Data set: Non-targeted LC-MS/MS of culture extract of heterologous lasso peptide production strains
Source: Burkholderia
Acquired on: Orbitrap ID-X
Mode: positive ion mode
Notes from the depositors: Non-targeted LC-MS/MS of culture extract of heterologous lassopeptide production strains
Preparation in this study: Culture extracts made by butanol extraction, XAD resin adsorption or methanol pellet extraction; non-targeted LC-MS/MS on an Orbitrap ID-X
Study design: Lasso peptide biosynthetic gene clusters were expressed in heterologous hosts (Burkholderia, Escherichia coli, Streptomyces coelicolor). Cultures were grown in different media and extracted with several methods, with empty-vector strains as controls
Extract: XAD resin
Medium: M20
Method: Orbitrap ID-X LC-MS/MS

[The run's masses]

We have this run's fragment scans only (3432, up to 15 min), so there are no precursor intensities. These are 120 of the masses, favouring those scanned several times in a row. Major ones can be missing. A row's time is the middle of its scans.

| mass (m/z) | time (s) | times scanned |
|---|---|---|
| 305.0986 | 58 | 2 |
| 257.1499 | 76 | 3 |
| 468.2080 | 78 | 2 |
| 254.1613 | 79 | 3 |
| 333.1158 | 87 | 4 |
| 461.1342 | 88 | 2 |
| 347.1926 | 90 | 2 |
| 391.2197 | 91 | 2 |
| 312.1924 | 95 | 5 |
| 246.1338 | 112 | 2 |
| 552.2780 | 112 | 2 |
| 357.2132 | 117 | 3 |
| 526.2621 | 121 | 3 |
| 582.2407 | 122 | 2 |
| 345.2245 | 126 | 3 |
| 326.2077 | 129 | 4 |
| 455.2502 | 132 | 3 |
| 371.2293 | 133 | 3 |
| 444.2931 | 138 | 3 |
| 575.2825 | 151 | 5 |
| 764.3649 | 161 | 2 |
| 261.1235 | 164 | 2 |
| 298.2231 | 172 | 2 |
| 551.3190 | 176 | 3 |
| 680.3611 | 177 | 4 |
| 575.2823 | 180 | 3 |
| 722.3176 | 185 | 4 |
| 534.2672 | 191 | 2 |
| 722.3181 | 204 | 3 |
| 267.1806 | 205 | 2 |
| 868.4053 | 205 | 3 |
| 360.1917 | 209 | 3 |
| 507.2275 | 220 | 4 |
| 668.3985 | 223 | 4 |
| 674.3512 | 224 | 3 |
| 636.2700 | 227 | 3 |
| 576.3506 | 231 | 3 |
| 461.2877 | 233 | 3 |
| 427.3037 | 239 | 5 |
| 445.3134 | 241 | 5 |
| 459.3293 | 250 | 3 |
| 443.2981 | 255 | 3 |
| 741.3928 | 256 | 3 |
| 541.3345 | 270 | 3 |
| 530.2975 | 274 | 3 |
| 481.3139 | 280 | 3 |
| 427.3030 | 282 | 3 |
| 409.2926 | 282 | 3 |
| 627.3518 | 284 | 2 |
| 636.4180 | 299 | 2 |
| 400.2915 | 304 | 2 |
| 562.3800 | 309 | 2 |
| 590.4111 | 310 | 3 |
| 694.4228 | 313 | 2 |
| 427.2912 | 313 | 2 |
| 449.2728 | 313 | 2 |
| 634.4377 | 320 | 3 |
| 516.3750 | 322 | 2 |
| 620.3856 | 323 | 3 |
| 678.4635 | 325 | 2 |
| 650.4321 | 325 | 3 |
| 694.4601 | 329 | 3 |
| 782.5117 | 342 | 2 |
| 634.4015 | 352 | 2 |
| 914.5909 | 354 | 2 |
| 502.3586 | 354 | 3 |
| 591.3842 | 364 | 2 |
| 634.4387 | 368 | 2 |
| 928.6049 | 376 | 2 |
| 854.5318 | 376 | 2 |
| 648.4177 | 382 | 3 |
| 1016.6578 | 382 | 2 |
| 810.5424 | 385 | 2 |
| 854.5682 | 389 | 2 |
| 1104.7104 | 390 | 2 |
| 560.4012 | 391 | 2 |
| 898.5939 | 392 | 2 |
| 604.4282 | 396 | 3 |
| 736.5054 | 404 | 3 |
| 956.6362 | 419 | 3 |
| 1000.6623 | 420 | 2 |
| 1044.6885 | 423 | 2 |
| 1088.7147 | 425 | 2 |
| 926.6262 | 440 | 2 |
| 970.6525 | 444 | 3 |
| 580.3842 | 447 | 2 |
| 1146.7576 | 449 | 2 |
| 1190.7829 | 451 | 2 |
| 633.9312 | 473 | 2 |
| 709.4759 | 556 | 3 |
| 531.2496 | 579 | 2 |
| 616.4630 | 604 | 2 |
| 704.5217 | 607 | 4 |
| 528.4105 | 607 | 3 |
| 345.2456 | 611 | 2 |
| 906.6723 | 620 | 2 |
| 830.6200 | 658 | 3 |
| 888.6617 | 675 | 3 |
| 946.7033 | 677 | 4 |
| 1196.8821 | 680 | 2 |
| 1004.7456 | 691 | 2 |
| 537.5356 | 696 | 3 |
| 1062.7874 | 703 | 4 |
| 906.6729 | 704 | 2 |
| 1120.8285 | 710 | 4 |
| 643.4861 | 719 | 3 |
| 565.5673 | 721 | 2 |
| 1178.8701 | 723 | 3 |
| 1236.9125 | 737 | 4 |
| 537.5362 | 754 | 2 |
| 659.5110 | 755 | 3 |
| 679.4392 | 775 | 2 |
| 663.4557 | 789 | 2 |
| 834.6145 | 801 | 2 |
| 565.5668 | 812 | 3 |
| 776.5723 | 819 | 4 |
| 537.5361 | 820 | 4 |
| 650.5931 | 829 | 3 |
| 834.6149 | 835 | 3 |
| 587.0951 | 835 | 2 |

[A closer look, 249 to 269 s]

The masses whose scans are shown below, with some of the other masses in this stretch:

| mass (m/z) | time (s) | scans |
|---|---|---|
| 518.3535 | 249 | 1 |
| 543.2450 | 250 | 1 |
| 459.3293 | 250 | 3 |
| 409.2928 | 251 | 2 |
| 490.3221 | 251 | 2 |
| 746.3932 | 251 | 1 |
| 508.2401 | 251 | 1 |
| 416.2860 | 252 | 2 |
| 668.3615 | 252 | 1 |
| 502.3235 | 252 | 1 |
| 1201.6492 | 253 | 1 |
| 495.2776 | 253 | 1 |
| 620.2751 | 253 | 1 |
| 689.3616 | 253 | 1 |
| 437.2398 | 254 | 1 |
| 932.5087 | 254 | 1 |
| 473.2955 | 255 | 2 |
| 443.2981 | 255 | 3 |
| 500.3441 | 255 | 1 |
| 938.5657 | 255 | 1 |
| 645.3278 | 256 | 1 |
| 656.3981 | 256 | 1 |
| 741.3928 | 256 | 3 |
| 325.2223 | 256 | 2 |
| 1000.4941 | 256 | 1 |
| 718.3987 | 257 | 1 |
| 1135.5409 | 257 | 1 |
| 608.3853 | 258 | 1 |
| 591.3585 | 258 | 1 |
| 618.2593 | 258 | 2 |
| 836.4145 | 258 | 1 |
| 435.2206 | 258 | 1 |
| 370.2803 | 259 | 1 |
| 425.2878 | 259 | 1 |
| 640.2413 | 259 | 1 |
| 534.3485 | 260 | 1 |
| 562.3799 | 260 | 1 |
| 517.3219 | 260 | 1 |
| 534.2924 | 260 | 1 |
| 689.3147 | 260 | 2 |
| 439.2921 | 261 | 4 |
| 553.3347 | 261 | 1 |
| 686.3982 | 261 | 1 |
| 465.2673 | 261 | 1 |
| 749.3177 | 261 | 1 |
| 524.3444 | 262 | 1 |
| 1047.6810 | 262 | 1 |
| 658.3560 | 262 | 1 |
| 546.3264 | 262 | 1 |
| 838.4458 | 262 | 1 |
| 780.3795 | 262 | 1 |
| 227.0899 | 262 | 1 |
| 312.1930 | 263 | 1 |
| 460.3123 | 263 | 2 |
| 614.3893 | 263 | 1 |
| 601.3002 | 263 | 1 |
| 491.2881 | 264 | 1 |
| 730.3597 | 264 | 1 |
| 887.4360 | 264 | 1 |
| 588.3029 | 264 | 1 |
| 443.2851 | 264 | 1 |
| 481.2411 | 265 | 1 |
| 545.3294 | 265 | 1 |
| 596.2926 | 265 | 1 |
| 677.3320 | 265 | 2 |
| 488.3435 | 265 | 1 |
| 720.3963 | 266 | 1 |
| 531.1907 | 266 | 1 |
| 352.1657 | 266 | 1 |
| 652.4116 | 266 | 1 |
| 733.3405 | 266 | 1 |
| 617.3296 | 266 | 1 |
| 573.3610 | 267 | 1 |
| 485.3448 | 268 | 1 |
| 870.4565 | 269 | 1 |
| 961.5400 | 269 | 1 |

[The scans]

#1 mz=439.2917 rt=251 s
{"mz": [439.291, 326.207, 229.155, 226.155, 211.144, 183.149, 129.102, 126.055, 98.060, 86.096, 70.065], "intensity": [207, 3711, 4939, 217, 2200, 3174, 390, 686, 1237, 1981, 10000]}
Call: Ion C22H39N4O5+, likely [M+H]+ of C22H38N4O5; structure open. Class: Polypeptides.
Peaks: 70.065 = C4H8N+ | 86.096 = C5H12N+ | 98.060 = C5H8NO+ | 126.055 = C6H8NO2+ | 183.149 = C10H19N2O+ | 211.144 = C11H19N2O2+ | 229.155 = C11H21N2O3+ | 326.207 = C16H28N3O4+ loss of C6H11NO | 439.291 = C22H39N4O5+ (precursor)
Chance of each structure for C22H38N4O5 [M+H]+: CC(C)CC(N)C(=O)N1CCCC1C(=O)N1CCCC1C(=O)NC(CC(C)C)C(=O)O, p=0.04 | CCC(C)C(NC(=O)C1CCCN1C(=O)C1CCCN1C(=O)C(N)CC(C)C)C(=O)O (in silico), p=0.04 | CCC(C)C(N)C(=O)N1CCCC1C(=O)N1CCCC1C(=O)NC(C(=O)O)C(C)CC (in silico), p=0.03 | CCC(C)C(N)C(=O)N1CCCC1C(=O)N1CCCC1C(=O)NC(CC(C)C)C(=O)O (in silico), p=0.03 | something else, p=0.86

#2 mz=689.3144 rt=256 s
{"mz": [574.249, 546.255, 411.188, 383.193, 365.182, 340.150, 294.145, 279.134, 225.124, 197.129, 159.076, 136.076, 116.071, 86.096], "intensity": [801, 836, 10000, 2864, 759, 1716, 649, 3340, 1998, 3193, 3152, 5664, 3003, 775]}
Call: Ion C32H45N6O11+, likely [M+H]+ of C32H44N6O11; structure open. Class: Polypeptides.
Peaks: 86.096 = C5H12N+ | 116.071 = C5H10NO2+ | 136.076 = C8H10NO+ | 159.076 = C6H11N2O3+ | 197.129 = C10H17N2O2+ | 225.124 = C11H17N2O3+ | 294.145 = C14H20N3O4+ | 340.150 = C15H22N3O6+ | 383.193 = C17H27N4O6+ | 546.255 = C26H36N5O8+ loss of C6H9NO3 | 574.249 = C27H36N5O9+ loss of C5H9NO2

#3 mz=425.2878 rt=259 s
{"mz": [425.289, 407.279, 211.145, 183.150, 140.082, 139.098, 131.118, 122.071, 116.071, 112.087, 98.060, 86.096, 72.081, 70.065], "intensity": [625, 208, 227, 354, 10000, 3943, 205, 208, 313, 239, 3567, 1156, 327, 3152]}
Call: Tentative composition C20H37N6O4+. This ion alone may not settle the call.
Peaks: 70.065 = C4H8N+ | 86.096 = C5H12N+ | 98.060 = C5H8NO+ | 139.098 = C6H11N4+ | 140.082 = C6H10N3O+ | 425.289 = C20H37N6O4+ (precursor)

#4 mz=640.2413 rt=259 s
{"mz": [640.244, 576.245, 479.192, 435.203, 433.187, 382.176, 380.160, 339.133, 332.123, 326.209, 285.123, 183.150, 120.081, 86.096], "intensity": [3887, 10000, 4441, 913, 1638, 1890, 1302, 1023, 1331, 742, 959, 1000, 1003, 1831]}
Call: Ion C29H39N5NaO8S+, likely [M+Na]+ of C29H39N5O8S; structure open. This scan alone may not settle the call.
Peaks: 86.096 = C5H12N+ | 120.081 = C8H10N+ | 183.150 = C10H19N2O+ | 640.244 = C29H39N5NaO8S+ (precursor)

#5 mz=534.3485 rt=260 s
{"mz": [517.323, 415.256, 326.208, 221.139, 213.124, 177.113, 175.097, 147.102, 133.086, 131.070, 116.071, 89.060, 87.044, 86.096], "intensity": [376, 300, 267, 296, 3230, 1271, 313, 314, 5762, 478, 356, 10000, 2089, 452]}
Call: Ion C23H52NO12+, likely [M+NH4]+ of C23H48O12; structure open. Class: Organooxygen compounds.
Peaks: 87.044 = C4H7O2+ | 89.060 = C4H9O2+ | 131.070 = C6H11O3+ | 177.113 = C8H17O4+

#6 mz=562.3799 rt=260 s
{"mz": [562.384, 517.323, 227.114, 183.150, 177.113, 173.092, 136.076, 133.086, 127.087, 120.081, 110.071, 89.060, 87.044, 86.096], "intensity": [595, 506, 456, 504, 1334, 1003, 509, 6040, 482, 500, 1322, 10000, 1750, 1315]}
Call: Ion C25H56NO12+, likely [M+NH4]+ of C25H52O12; structure open. Class: Organooxygen compounds. This scan alone may not settle the call.
Peaks: 87.044 = C4H7O2+ | 89.060 = C4H9O2+ | 177.113 = C8H17O4+ | 517.323 = C23H49O12+ loss of C2H7N | 562.384 = C25H56NO12+ (precursor)
Chance of each structure for C25H52O12 [M+NH4]+: CC(C)OCCOCCOCCOCCOCCOCCOCCOCCOCCOCCOCCO, p=0.05 | CCOCCOCCOCCOCCOCCOCCOCCOCCOCCOCCOCCOC, p=0.04 | CC(COCCOCCOCCOCCOCCO)OCC(C)OCC(C)OCCOCCOCCO (in silico), p=0.04 | something else, p=0.87

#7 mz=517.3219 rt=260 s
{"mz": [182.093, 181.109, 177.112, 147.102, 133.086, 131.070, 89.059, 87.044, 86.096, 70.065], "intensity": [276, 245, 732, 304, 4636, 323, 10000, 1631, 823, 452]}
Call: Comes out with scan 5, and the two masses fit one molecule, C23H48O12, as [M+NH4]+ there and [M+H]+ here. The ion is then C23H49O12+.
Peaks: 87.044 = C4H7O2+ | 89.059 = C4H9O2+ | 177.112 = C8H17O4+

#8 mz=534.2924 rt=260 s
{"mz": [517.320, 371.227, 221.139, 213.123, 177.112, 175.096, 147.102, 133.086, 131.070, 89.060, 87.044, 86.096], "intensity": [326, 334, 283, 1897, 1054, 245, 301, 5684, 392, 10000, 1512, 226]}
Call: [M+H]+ of C26H39N5O7; a weak lead is CC(NC(=O)C(NC(=O)C(N)C(C)O)C(C)C)C(=O)N1CCCC1C(=O)NC(Cc1ccccc1)C(=O)O or something close to it. This scan alone may not settle the call.
Peaks: 87.044 = C4H7O2+ | 213.123 = C10H17N2O3+

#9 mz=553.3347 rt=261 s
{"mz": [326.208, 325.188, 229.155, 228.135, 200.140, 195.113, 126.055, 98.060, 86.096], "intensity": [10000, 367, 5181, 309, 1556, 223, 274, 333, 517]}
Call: [M+H]+ of C26H44N6O7; a weak lead is CCC(C)C(NC(=O)C(N)CC(N)=O)C(=O)N1CCCC1C(=O)N1CCCC1C(=O)NC(CC(C)C)C(=O)O or something close to it. Class: Polypeptides.
Peaks: 86.096 = C5H12N+ | 200.140 = C9H18N3O2+ | 229.155 = C11H21N2O3+ | 326.208 = C16H28N3O4+

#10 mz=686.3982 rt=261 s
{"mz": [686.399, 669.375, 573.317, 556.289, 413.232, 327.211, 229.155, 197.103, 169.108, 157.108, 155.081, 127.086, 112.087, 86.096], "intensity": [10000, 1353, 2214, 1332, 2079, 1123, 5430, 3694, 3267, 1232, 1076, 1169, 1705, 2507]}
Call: [M+H]+ of C33H51N9O7; a weak lead is CCC(C)C(NC(=O)C1CCCN1C(=O)C(Cc1ccccc1)NC(=O)C1CCCN1C(=O)CNC(=O)C(N)CCCNC(=N)N)C(=O)O or something close to it. Class: Polypeptides.
Peaks: 86.096 = C5H12N+ | 112.087 = C5H10N3+ | 127.086 = C6H11N2O+ | 155.081 = C7H11N2O2+ | 157.108 = C6H13N4O+ | 169.108 = C7H13N4O+ | 197.103 = C8H13N4O2+ | 229.155 = C11H21N2O3+ | 413.232 = C25H33O5+ | 556.289 = C27H38N7O6+ loss of C6H14N2O | 573.317 = C32H41N6O4+ | 686.399 = C33H52N9O7+ (precursor)

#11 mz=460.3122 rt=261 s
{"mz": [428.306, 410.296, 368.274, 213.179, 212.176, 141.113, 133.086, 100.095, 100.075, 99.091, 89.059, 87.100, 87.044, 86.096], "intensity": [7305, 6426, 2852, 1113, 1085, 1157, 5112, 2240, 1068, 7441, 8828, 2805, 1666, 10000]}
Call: Ion formula C20H46NO10+; adduct and structure open. This scan alone may not settle the call.

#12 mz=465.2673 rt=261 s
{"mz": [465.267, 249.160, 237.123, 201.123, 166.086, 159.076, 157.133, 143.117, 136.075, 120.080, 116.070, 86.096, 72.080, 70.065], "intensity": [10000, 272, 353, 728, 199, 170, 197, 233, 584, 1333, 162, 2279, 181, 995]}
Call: Ion C21H38N4NaO6+, likely [M+Na]+ of C21H38N4O6; structure open. This ion alone may not settle the call.
Peaks: 70.065 = C4H8N+ | 72.080 = C4H10N+ | 86.096 = C5H12N+ | 116.070 = C5H10NO2+ | 120.080 = C8H10N+ | 136.075 = C8H10NO+ | 143.117 = C7H15N2O+ | 157.133 = C8H17N2O+ | 159.076 = C6H11N2O3+ | 166.086 = C9H12NO2+ | 201.123 = C9H17N2O3+ | 237.123 = C12H17N2O3+ | 249.160 = C14H21N2O2+ | 465.267 = C21H38N4NaO6+ (precursor)

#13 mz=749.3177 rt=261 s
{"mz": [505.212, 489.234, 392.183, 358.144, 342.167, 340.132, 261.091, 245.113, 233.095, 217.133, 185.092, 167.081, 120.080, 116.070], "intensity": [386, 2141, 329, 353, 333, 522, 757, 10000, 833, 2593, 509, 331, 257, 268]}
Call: Tentative formulas, best first: C29H53N2O20+, score 0.26.

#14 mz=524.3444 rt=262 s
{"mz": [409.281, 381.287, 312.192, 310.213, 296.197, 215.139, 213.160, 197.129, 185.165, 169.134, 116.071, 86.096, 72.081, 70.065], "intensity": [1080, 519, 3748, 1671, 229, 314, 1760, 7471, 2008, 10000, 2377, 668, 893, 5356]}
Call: Ion C26H46N5O6+, likely [M+H]+ of C26H45N5O6; structure open. Class: Polypeptides.
Peaks: 70.065 = C4H8N+ | 72.081 = C4H10N+ | 86.096 = C5H12N+ | 116.071 = C5H10NO2+ | 169.134 = C9H17N2O+ | 185.165 = C10H21N2O+ | 197.129 = C10H17N2O2+ | 213.160 = C11H21N2O2+ | 310.213 = C16H28N3O3+ | 312.192 = C15H26N3O4+ | 381.287 = C20H37N4O3+ loss of C6H9NO3 | 409.281 = C21H37N4O4+ loss of C5H9NO2
Chance of each structure for C26H45N5O6 [M+H]+: CC(C)CC(NC(=O)C(N)C(C)C)C(=O)N1CCCC1C(=O)NC(C(=O)N1CCCC1C(=O)O)C(C)C, p=0.57 | CCC(C)C(NC(=O)C(N)C(C)C)C(=O)N1CCCC1C(=O)NC(C(=O)N1CCCC1C(=O)O)C(C)C (in silico), p=0.03 | something else, p=0.40

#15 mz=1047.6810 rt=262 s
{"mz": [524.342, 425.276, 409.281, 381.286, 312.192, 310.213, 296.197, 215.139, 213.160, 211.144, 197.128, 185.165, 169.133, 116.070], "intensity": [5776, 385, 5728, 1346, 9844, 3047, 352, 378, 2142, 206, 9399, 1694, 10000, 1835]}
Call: Comes out with scan 14, and the two masses fit one molecule, C26H45N5O6, as [M+H]+ there and [2M+H]+ here. [2M+H]+ of C26H45N5O6; a weak lead is CC(C)CC(NC(=O)C(N)C(C)C)C(=O)N1CCCC1C(=O)NC(C(=O)N1CCCC1C(=O)O)C(C)C or something close to it. Class: Polypeptides. This ion alone may not settle the call.
Peaks: 116.070 = C5H10NO2+ | 169.133 = C9H17N2O+ | 185.165 = C10H21N2O+ | 197.128 = C10H17N2O2+ | 213.160 = C11H21N2O2+ | 310.213 = C16H28N3O3+ | 381.286 = C20H37N4O3+

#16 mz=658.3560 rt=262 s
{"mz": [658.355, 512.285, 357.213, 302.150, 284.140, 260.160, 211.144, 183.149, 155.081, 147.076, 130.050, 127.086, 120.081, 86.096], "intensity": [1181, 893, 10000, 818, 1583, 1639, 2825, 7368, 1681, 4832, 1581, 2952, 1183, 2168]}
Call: Ion C32H48N7O8+, likely [M+H]+ of C32H47N7O8; structure open. Class: Polypeptides.
Peaks: 86.096 = C5H12N+ | 120.081 = C8H10N+ | 127.086 = C6H11N2O+ | 130.050 = C5H8NO3+ | 147.076 = C5H11N2O3+ | 155.081 = C7H11N2O2+ | 183.149 = C10H19N2O+ | 211.144 = C11H19N2O2+ | 260.160 = C11H22N3O4+ | 284.140 = C16H18N3O2+ | 302.150 = C16H20N3O3+ | 357.213 = C16H29N4O5+ | 512.285 = C27H38N5O5+ loss of C5H10N2O3 | 658.355 = C32H48N7O8+ (precursor)

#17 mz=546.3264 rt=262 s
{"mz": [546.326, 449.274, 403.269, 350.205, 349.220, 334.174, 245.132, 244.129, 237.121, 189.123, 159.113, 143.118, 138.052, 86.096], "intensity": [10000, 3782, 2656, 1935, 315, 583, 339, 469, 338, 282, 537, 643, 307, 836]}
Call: Appears at about the same time as scan 15, and together they fit one molecule, C26H45N5O6, as [2M+H]+ there and [M+Na]+ here. So this ion is probably C26H45N5NaO6+.
Peaks: 86.096 = C5H12N+ | 138.052 = C5H9NNaO2+ | 143.118 = C7H15N2O+ | 159.113 = C7H15N2O2+ | 189.123 = C8H17N2O3+ | 237.121 = C10H18N2NaO3+ | 244.129 = C10H18N3O4+ | 245.132 = C19H17+ | 334.174 = C15H25N3NaO4+ | 349.220 = C16H30N4NaO3+ loss of C10H15NO3 | 350.205 = C16H29N3NaO4+ loss of C10H16N2O2 | 546.326 = C26H45N5NaO6+ (precursor)
Chance of each structure for C26H45N5O6 [M+Na]+: CCC(C)C(N)C(=O)NC(C(=O)N1CCCC1C(=O)NC(C(=O)N1CCCC1C(=O)O)C(C)C)C(C)C (in silico), p=0.13 | CC(C)CC(NC(=O)C(N)C(C)C)C(=O)N1CCCC1C(=O)NC(C(=O)N1CCCC1C(=O)O)C(C)C, p=0.09 | CC(C)CC(N)C(=O)NC(C(=O)N1CCCC1C(=O)NC(C(=O)N1CCCC1C(=O)O)C(C)C)C(C)C (in silico), p=0.05 | something else, p=0.73

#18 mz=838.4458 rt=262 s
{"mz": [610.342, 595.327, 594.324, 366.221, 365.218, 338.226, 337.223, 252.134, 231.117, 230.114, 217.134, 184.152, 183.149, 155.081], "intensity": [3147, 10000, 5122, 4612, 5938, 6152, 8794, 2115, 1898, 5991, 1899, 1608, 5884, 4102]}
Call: Ion C41H60N9O10+, likely [M+H]+ of C41H59N9O10; structure open. This scan alone may not settle the call.
Peaks: 155.081 = C7H11N2O2+ | 183.149 = C10H19N2O+ | 217.134 = C13H17N2O+ | 230.114 = C9H16N3O4+ | 252.134 = C12H18N3O3+ | 338.226 = C10H28N9O4+

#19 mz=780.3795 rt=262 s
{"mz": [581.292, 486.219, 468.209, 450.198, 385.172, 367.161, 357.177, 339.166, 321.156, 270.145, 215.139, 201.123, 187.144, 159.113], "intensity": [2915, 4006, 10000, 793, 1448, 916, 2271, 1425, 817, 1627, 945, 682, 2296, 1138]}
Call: By mass alone: 159.113 C7H15N2O2+.

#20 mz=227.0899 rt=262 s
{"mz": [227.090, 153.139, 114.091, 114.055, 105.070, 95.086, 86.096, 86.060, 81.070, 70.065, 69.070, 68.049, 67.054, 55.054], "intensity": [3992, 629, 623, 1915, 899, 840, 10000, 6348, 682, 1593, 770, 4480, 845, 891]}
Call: By mass alone: 105.070 C8H9+, 95.086 C7H11+, 86.060 C4H8NO+, 81.070 C6H9+, 70.065 C4H8N+, 69.070 C5H9+, 68.049 C4H6N+, 67.054 C5H7+, 55.054 C4H7+. Commonly read as 70.065 (proline immonium), though other structures fit.

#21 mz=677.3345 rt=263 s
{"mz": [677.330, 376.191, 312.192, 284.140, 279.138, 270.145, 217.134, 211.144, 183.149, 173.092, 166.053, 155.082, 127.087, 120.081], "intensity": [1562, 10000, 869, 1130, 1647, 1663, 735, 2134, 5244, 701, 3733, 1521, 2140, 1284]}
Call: By mass alone: 173.092 C7H13N2O3+, 155.082 C7H11N2O2+, 127.087 C6H11N2O+, 120.081 C8H10N+.

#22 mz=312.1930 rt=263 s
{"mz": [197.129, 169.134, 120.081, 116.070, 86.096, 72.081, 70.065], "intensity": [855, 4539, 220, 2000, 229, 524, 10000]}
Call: Ion formula C15H26N3O4+; adduct and structure open. Class: Carboxylic acids and derivatives.
Peaks: 70.065 = C4H8N+ | 72.081 = C4H10N+ | 116.070 = C5H10NO2+ loss of C10H16N2O2 | 169.134 = C9H17N2O+ loss of C6H9NO3 | 197.129 = C10H17N2O2+ loss of C5H9NO2

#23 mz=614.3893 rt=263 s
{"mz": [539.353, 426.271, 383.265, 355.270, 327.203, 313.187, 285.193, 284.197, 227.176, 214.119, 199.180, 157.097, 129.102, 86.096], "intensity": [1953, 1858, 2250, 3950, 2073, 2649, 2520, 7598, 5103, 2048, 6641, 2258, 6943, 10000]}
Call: Tentative composition C28H52N7O8+.
Peaks: 86.096 = C5H12N+ | 129.102 = C6H13N2O+ | 157.097 = C7H13N2O2+ | 199.180 = C11H23N2O+ | 214.119 = C9H16N3O3+ | 227.176 = C12H23N2O2+ | 284.197 = C14H26N3O3+ | 285.193 = C13H25N4O3+ | 355.270 = C18H35N4O3+ | 426.271 = C20H36N5O5+ loss of C8H16N2O3 | 539.353 = C26H47N6O6+ loss of C2H5NO2

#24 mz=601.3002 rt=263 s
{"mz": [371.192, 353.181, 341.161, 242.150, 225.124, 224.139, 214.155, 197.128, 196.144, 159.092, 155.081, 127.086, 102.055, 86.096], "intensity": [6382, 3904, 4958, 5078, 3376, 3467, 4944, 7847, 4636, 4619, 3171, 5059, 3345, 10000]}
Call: By mass alone: 159.092 C10H11N2+, 155.081 C7H11N2O2+, 127.086 C6H11N2O+, 102.055 C4H8NO2+, 86.096 C5H12N+. Commonly read as 159.092 (tryptophan immonium), 86.096 (leucine or isoleucine immonium), though other structures fit.

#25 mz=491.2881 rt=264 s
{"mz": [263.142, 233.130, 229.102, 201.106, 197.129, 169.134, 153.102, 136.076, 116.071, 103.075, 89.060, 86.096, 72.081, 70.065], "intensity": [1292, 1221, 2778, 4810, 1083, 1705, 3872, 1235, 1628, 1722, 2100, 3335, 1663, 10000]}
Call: Tentative composition C25H39N4O6+. This scan alone may not settle the call.
Peaks: 70.065 = C4H8N+ | 72.081 = C4H10N+ | 86.096 = C5H12N+ | 103.075 = C5H11O2+ | 116.071 = C5H10NO2+ | 136.076 = C8H10NO+ | 153.102 = C8H13N2O+ | 169.134 = C9H17N2O+ | 197.129 = C10H17N2O2+ | 229.102 = C18H13+ | 263.142 = C19H19O+

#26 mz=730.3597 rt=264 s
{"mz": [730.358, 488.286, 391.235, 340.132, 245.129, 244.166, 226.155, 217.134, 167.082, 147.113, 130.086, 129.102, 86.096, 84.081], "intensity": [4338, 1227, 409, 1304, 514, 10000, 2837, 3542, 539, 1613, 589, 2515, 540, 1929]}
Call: Comes out with scan 10, and together they fit one molecule, C33H51N9O7, as [M+H]+ there and [M+2Na-H]+ here. From this scan alone: Ion C35H52N7O8S+, likely [M+H]+ of C35H51N7O8S; structure open.
Peaks: 84.081 = C5H10N+ | 86.096 = C5H12N+ | 129.102 = C6H13N2O+ | 130.086 = C6H12NO2+ | 147.113 = C6H15N2O2+ | 167.082 = C8H11N2O2+ | 217.134 = C13H17N2O+ | 226.155 = C11H20N3O2+ | 244.166 = C11H22N3O3+ | 245.129 = C14H17N2O2+ | 391.235 = C20H31N4O4+ | 730.358 = C35H52N7O8S+ (precursor)
Chance of each structure for C35H51N7O8S [M+H]+: CSCCC(NC(=O)C1CCC(=O)N1)C(=O)N1CCCC1C(=O)NC(Cc1ccccc1)C(=O)N1CCCC1C(=O)NC(CCCCN)C(=O)O (in silico), p=0.23 | something else, p=0.77

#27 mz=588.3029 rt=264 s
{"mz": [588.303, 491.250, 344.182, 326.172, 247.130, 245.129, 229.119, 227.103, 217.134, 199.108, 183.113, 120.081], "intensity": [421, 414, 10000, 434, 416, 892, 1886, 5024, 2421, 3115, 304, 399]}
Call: Ion C29H42N5O8+, likely [M+H]+ of C29H41N5O8; structure open. Class: Polypeptides.
Peaks: 199.108 = C9H15N2O3+ | 217.134 = C13H17N2O+ | 227.103 = C10H15N2O4+ | 229.119 = C10H17N2O4+ | 245.129 = C14H17N2O2+ | 247.130 = C10H19N2O5+ | 326.172 = C15H24N3O5+ | 344.182 = C15H26N3O6+ | 491.250 = C24H35N4O7+ loss of C5H7NO | 588.303 = C29H42N5O8+ (precursor)
Chance of each structure for C29H41N5O8 [M+H]+: CC(C)C(NC(=O)C(CCC(=O)O)NC(=O)C1CCCN1C(=O)C(Cc1ccccc1)NC(=O)C1CCCN1)C(=O)O (in silico), p=0.18 | CC(C)C(NC(=O)C(CCC(=O)O)NC(=O)C1CCCN1C(=O)C1CCCN1C(=O)C(N)Cc1ccccc1)C(=O)O (in silico), p=0.03 | something else, p=0.79

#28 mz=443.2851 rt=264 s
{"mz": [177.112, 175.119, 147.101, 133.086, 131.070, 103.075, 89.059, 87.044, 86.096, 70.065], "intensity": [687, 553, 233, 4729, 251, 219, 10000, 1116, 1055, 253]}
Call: Appears at about the same time as scan 12, and the two masses fit one molecule, C21H38N4O6, as [M+Na]+ there and [M+H]+ here. From this scan alone: By mass alone: 89.059 C4H9O2+, 87.044 C4H7O2+, 86.096 C5H12N+. Commonly read as 89.059 (polyethylene glycol unit), though other structures fit.

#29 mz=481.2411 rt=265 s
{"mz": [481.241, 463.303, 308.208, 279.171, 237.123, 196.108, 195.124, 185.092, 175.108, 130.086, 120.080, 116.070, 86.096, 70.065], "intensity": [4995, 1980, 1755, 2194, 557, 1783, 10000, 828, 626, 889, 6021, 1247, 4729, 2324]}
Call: Appears at about the same time as scan 12, and the two masses fit one molecule, C21H38N4O6, as [M+Na]+ there and [M+K]+ here. From this scan alone: By mass alone: 120.080 C8H10N+, 116.070 C5H10NO2+, 86.096 C5H12N+, 70.065 C4H8N+. Commonly read as 120.080 (phenylalanine immonium), 86.096 (leucine or isoleucine immonium), 70.065 (proline immonium), though other structures fit.

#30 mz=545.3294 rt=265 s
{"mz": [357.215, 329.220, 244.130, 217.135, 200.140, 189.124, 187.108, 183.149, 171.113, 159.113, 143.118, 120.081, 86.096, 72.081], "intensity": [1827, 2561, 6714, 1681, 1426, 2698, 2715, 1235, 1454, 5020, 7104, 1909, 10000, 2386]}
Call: Tentative composition C24H45N6O8+.
Peaks: 72.081 = C4H10N+ | 86.096 = C5H12N+ | 120.081 = C8H10N+ | 143.118 = C7H15N2O+ | 159.113 = C7H15N2O2+ | 171.113 = C8H15N2O2+ | 183.149 = C10H19N2O+ | 187.108 = C8H15N2O3+ | 189.124 = C8H17N2O3+ | 200.140 = C9H18N3O2+ | 357.215 = C18H31NO6+•

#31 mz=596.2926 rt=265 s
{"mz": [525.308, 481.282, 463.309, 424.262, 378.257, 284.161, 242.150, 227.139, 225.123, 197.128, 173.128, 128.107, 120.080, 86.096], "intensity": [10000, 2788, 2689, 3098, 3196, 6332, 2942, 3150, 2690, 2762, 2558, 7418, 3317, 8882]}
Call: Tentative composition C27H42N5O10+. This scan alone may not settle the call.
Peaks: 86.096 = C5H12N+ | 120.080 = C8H10N+ | 128.107 = C7H14NO+ | 173.128 = C8H17N2O2+ | 197.128 = C10H17N2O2+ | 225.123 = C11H17N2O3+ | 227.139 = C11H19N2O3+ | 242.150 = C11H20N3O3+ | 284.161 = C13H22N3O4+
Chance of each structure for C27H41N5O10 [M+H]+: CC(C)C(NC(=O)C(N)CCC(=O)O)C(=O)NC(C(=O)NC(C(=O)NC(Cc1ccccc1)C(=O)O)C(C)O)C(C)O (in silico), p=0.12 | something else, p=0.88

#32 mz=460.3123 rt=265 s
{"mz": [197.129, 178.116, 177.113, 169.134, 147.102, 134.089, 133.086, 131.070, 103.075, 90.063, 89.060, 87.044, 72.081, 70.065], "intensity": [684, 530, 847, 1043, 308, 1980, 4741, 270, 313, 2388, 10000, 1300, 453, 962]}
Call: Appears at about the same time as scan 12, and together they fit one molecule, C21H38N4O6, as [M+Na]+ there and [M+NH4]+ here. Going by this scan only: Ion C20H46NO10+, likely [M+NH4]+ of C20H42O10; structure open. Class: Organooxygen compounds.
Peaks: 87.044 = C4H7O2+ | 89.060 = C4H9O2+ | 177.113 = C8H17O4+
Chance of each structure for C20H42O10 [M+NH4]+: OCCOCCOCCOCCOCCCCOCCOCCOCCOCCO, p=0.45 | PEG-10EO, CCOCCOCCOCCOCCOCCOCCOCCOCCOCCO, p=0.07 | something else, p=0.48

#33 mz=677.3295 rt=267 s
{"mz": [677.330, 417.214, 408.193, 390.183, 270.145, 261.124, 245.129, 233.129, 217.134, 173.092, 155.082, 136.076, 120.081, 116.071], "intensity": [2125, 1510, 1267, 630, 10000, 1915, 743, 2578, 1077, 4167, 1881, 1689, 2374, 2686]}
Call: [M+H]+ of C35H44N6O8; probably NC(Cc1ccc(O)cc1)C(=O)N1CCCC1C(=O)NC(Cc1ccccc1)C(=O)N1CCCC1C(=O)NCC(=O)N1CCCC1C(=O)O or a near isomer. Class: Carboxylic acids and derivatives.
Peaks: 116.071 = C5H10NO2+ | 120.081 = C8H10N+ | 136.076 = C8H10NO+ | 155.082 = C7H11N2O2+ | 173.092 = C7H13N2O3+ | 217.134 = C13H17N2O+ | 233.129 = C13H17N2O2+ | 245.129 = C14H17N2O2+ | 261.124 = C14H17N2O3+ | 270.145 = C12H20N3O4+ | 677.330 = C35H45N6O8+ (precursor)

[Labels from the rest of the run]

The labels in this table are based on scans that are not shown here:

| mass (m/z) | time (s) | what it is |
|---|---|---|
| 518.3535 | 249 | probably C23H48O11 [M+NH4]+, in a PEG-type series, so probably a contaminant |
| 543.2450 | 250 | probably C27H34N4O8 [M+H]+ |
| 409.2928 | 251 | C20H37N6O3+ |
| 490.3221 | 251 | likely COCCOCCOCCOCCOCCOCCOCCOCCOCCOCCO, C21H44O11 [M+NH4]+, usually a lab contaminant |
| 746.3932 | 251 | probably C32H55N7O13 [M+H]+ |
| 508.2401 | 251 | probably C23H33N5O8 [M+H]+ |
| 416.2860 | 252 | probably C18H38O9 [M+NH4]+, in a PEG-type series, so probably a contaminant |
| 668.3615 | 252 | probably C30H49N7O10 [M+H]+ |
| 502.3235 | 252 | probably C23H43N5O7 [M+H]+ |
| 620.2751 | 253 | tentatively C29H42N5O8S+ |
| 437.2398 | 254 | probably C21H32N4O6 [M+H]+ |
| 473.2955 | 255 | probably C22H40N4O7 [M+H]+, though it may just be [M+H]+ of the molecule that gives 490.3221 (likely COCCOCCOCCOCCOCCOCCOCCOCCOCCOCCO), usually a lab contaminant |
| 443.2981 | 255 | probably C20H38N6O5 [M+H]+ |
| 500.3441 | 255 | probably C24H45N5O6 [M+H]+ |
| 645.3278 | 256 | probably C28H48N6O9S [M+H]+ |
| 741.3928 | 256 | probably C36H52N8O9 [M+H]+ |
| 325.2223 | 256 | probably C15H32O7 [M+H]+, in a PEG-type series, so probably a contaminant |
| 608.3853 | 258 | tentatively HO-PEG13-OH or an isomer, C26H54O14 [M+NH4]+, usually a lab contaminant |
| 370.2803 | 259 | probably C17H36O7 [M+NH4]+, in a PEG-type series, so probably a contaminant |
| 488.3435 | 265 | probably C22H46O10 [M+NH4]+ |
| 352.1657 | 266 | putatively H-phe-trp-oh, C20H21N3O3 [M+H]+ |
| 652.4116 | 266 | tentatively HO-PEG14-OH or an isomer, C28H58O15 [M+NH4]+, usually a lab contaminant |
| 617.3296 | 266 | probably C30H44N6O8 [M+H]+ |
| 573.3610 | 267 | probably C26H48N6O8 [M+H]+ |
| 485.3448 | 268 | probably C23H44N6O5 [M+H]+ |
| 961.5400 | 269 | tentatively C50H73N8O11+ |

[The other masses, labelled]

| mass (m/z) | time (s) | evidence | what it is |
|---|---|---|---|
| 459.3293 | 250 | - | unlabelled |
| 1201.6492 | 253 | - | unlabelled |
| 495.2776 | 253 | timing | probably [M+Na]+ of the molecule that gives 490.3221 (likely COCCOCCOCCOCCOCCOCCOCCOCCOCCOCCO), usually a lab contaminant |
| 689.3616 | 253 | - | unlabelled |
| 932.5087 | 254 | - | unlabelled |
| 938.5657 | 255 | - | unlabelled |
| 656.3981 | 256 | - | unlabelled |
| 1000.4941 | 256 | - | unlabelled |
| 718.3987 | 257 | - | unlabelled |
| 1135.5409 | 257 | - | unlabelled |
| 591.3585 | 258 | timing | probably [M+H]+ of the molecule that gives 608.3853 (tentatively HO-PEG13-OH or an isomer), usually a lab contaminant |
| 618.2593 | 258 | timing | probably [M+H]+ of the molecule that gives 640.2413 (C29H39N5O8S) |
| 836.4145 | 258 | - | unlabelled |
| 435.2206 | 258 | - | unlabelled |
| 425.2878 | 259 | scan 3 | tentatively C20H37N6O4+ |
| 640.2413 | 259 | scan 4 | probably C29H39N5O8S [M+Na]+ |
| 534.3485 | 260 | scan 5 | probably C23H48O12 [M+NH4]+, in a PEG-type series, so probably a contaminant |
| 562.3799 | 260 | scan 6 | probably C25H52O12 [M+NH4]+, in a PEG-type series, so probably a contaminant |
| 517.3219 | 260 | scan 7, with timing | probably [M+H]+ of the molecule that gives 534.3485 (C23H48O12), in a PEG-type series, so probably a contaminant |
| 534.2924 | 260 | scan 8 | tentatively CC(NC(=O)C(NC(=O)C(N)C(C)O)C(C)C)C(=O)N1CCCC1C(=O)NC(Cc1ccccc1)C(=O)O or an isomer, C26H39N5O7 [M+H]+ |
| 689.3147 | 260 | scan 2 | probably C32H44N6O11 [M+H]+ |
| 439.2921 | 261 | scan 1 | probably C22H38N4O5 [M+H]+ |
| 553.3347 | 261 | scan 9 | tentatively CCC(C)C(NC(=O)C(N)CC(N)=O)C(=O)N1CCCC1C(=O)N1CCCC1C(=O)NC(CC(C)C)C(=O)O or an isomer, C26H44N6O7 [M+H]+ |
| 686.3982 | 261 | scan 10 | tentatively CCC(C)C(NC(=O)C1CCCN1C(=O)C(Cc1ccccc1)NC(=O)C1CCCN1C(=O)CNC(=O)C(N)CCCNC(=N)N)C(=O)O or an isomer, C33H51N9O7 [M+H]+ |
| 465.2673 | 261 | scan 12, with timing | probably C21H38N4O6 [M+Na]+, though it may just be [M+Na]+ of the molecule that gives 460.3123 (C20H42O10) |
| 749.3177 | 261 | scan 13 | unlabelled |
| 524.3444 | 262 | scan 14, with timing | probably [M+H]+ of the molecule that gives 1047.6810 (C26H45N5O6) |
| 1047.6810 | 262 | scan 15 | tentatively CC(C)CC(NC(=O)C(N)C(C)C)C(=O)N1CCCC1C(=O)NC(C(=O)N1CCCC1C(=O)O)C(C)C or an isomer, C26H45N5O6 [2M+H]+ |
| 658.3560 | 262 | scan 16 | probably C32H47N7O8 [M+H]+ |
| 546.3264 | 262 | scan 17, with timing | probably [M+Na]+ of the molecule that gives 1047.6810 (C26H45N5O6) |
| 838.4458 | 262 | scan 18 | probably C41H59N9O10 [M+H]+ |
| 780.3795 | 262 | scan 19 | unlabelled |
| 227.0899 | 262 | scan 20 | unlabelled |
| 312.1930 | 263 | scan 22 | C15H26N3O4+ |
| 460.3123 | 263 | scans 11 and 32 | probably C20H42O10 [M+NH4]+, in a PEG-type series, so probably a contaminant |
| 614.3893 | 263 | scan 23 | tentatively C28H52N7O8+ |
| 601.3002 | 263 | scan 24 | unlabelled |
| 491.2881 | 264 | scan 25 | tentatively C25H39N4O6+ |
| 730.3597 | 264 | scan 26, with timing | probably C35H51N7O8S [M+H]+, though it may just be [M+2Na-H]+ of the molecule that gives 686.3982 (C33H51N9O7) |
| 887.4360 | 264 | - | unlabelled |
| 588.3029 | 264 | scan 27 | probably C29H41N5O8 [M+H]+ |
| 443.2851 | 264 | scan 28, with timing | probably [M+H]+ of the molecule that gives 460.3123 (C20H42O10), in a PEG-type series, so probably a contaminant |
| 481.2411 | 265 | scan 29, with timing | probably [M+K]+ of the molecule that gives 460.3123 (C20H42O10), in a PEG-type series, so probably a contaminant |
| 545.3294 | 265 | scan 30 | tentatively C24H45N6O8+ |
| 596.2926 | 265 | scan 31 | tentatively C27H42N5O10+ |
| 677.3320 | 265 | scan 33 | likely NC(Cc1ccc(O)cc1)C(=O)N1CCCC1C(=O)NC(Cc1ccccc1)C(=O)N1CCCC1C(=O)NCC(=O)N1CCCC1C(=O)O or an isomer, C35H44N6O8 [M+H]+ |
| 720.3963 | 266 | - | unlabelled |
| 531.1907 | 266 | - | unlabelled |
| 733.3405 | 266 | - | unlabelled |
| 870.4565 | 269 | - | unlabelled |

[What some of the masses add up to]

- At 251 s, 2 masses probably come from one molecule, likely COCCOCCOCCOCCOCCOCCOCCOCCOCCOCCO (C21H44O11), usually a lab contaminant: 490.3221 [M+NH4]+ and 495.2776 [M+Na]+.
- At 258 s, 2 masses probably come from one molecule, tentatively HO-PEG13-OH or an isomer (C26H54O14), usually a lab contaminant: 608.3853 [M+NH4]+ and 591.3585 [M+H]+.
- At 259 s, 2 masses probably come from one molecule, C29H39N5O8S: 640.2413 [M+Na]+ and 618.2593 [M+H]+.
- At 260 s, 2 masses probably come from one molecule, C23H48O12, in a PEG-type series, so probably a contaminant: 534.3485 [M+NH4]+ and 517.3219 [M+H]+.
- At 262 s, 3 masses probably come from one molecule, tentatively CC(C)CC(NC(=O)C(N)C(C)C)C(=O)N1CCCC1C(=O)NC(C(=O)N1CCCC1C(=O)O)C(C)C or an isomer (C26H45N5O6): 1047.6810 [2M+H]+, 524.3444 [M+H]+ and 546.3264 [M+Na]+.
- At 263 s, 3 masses probably come from one molecule, C20H42O10, in a PEG-type series, so probably a contaminant: 460.3123 [M+NH4]+, 443.2851 [M+H]+ and 481.2411 [M+K]+.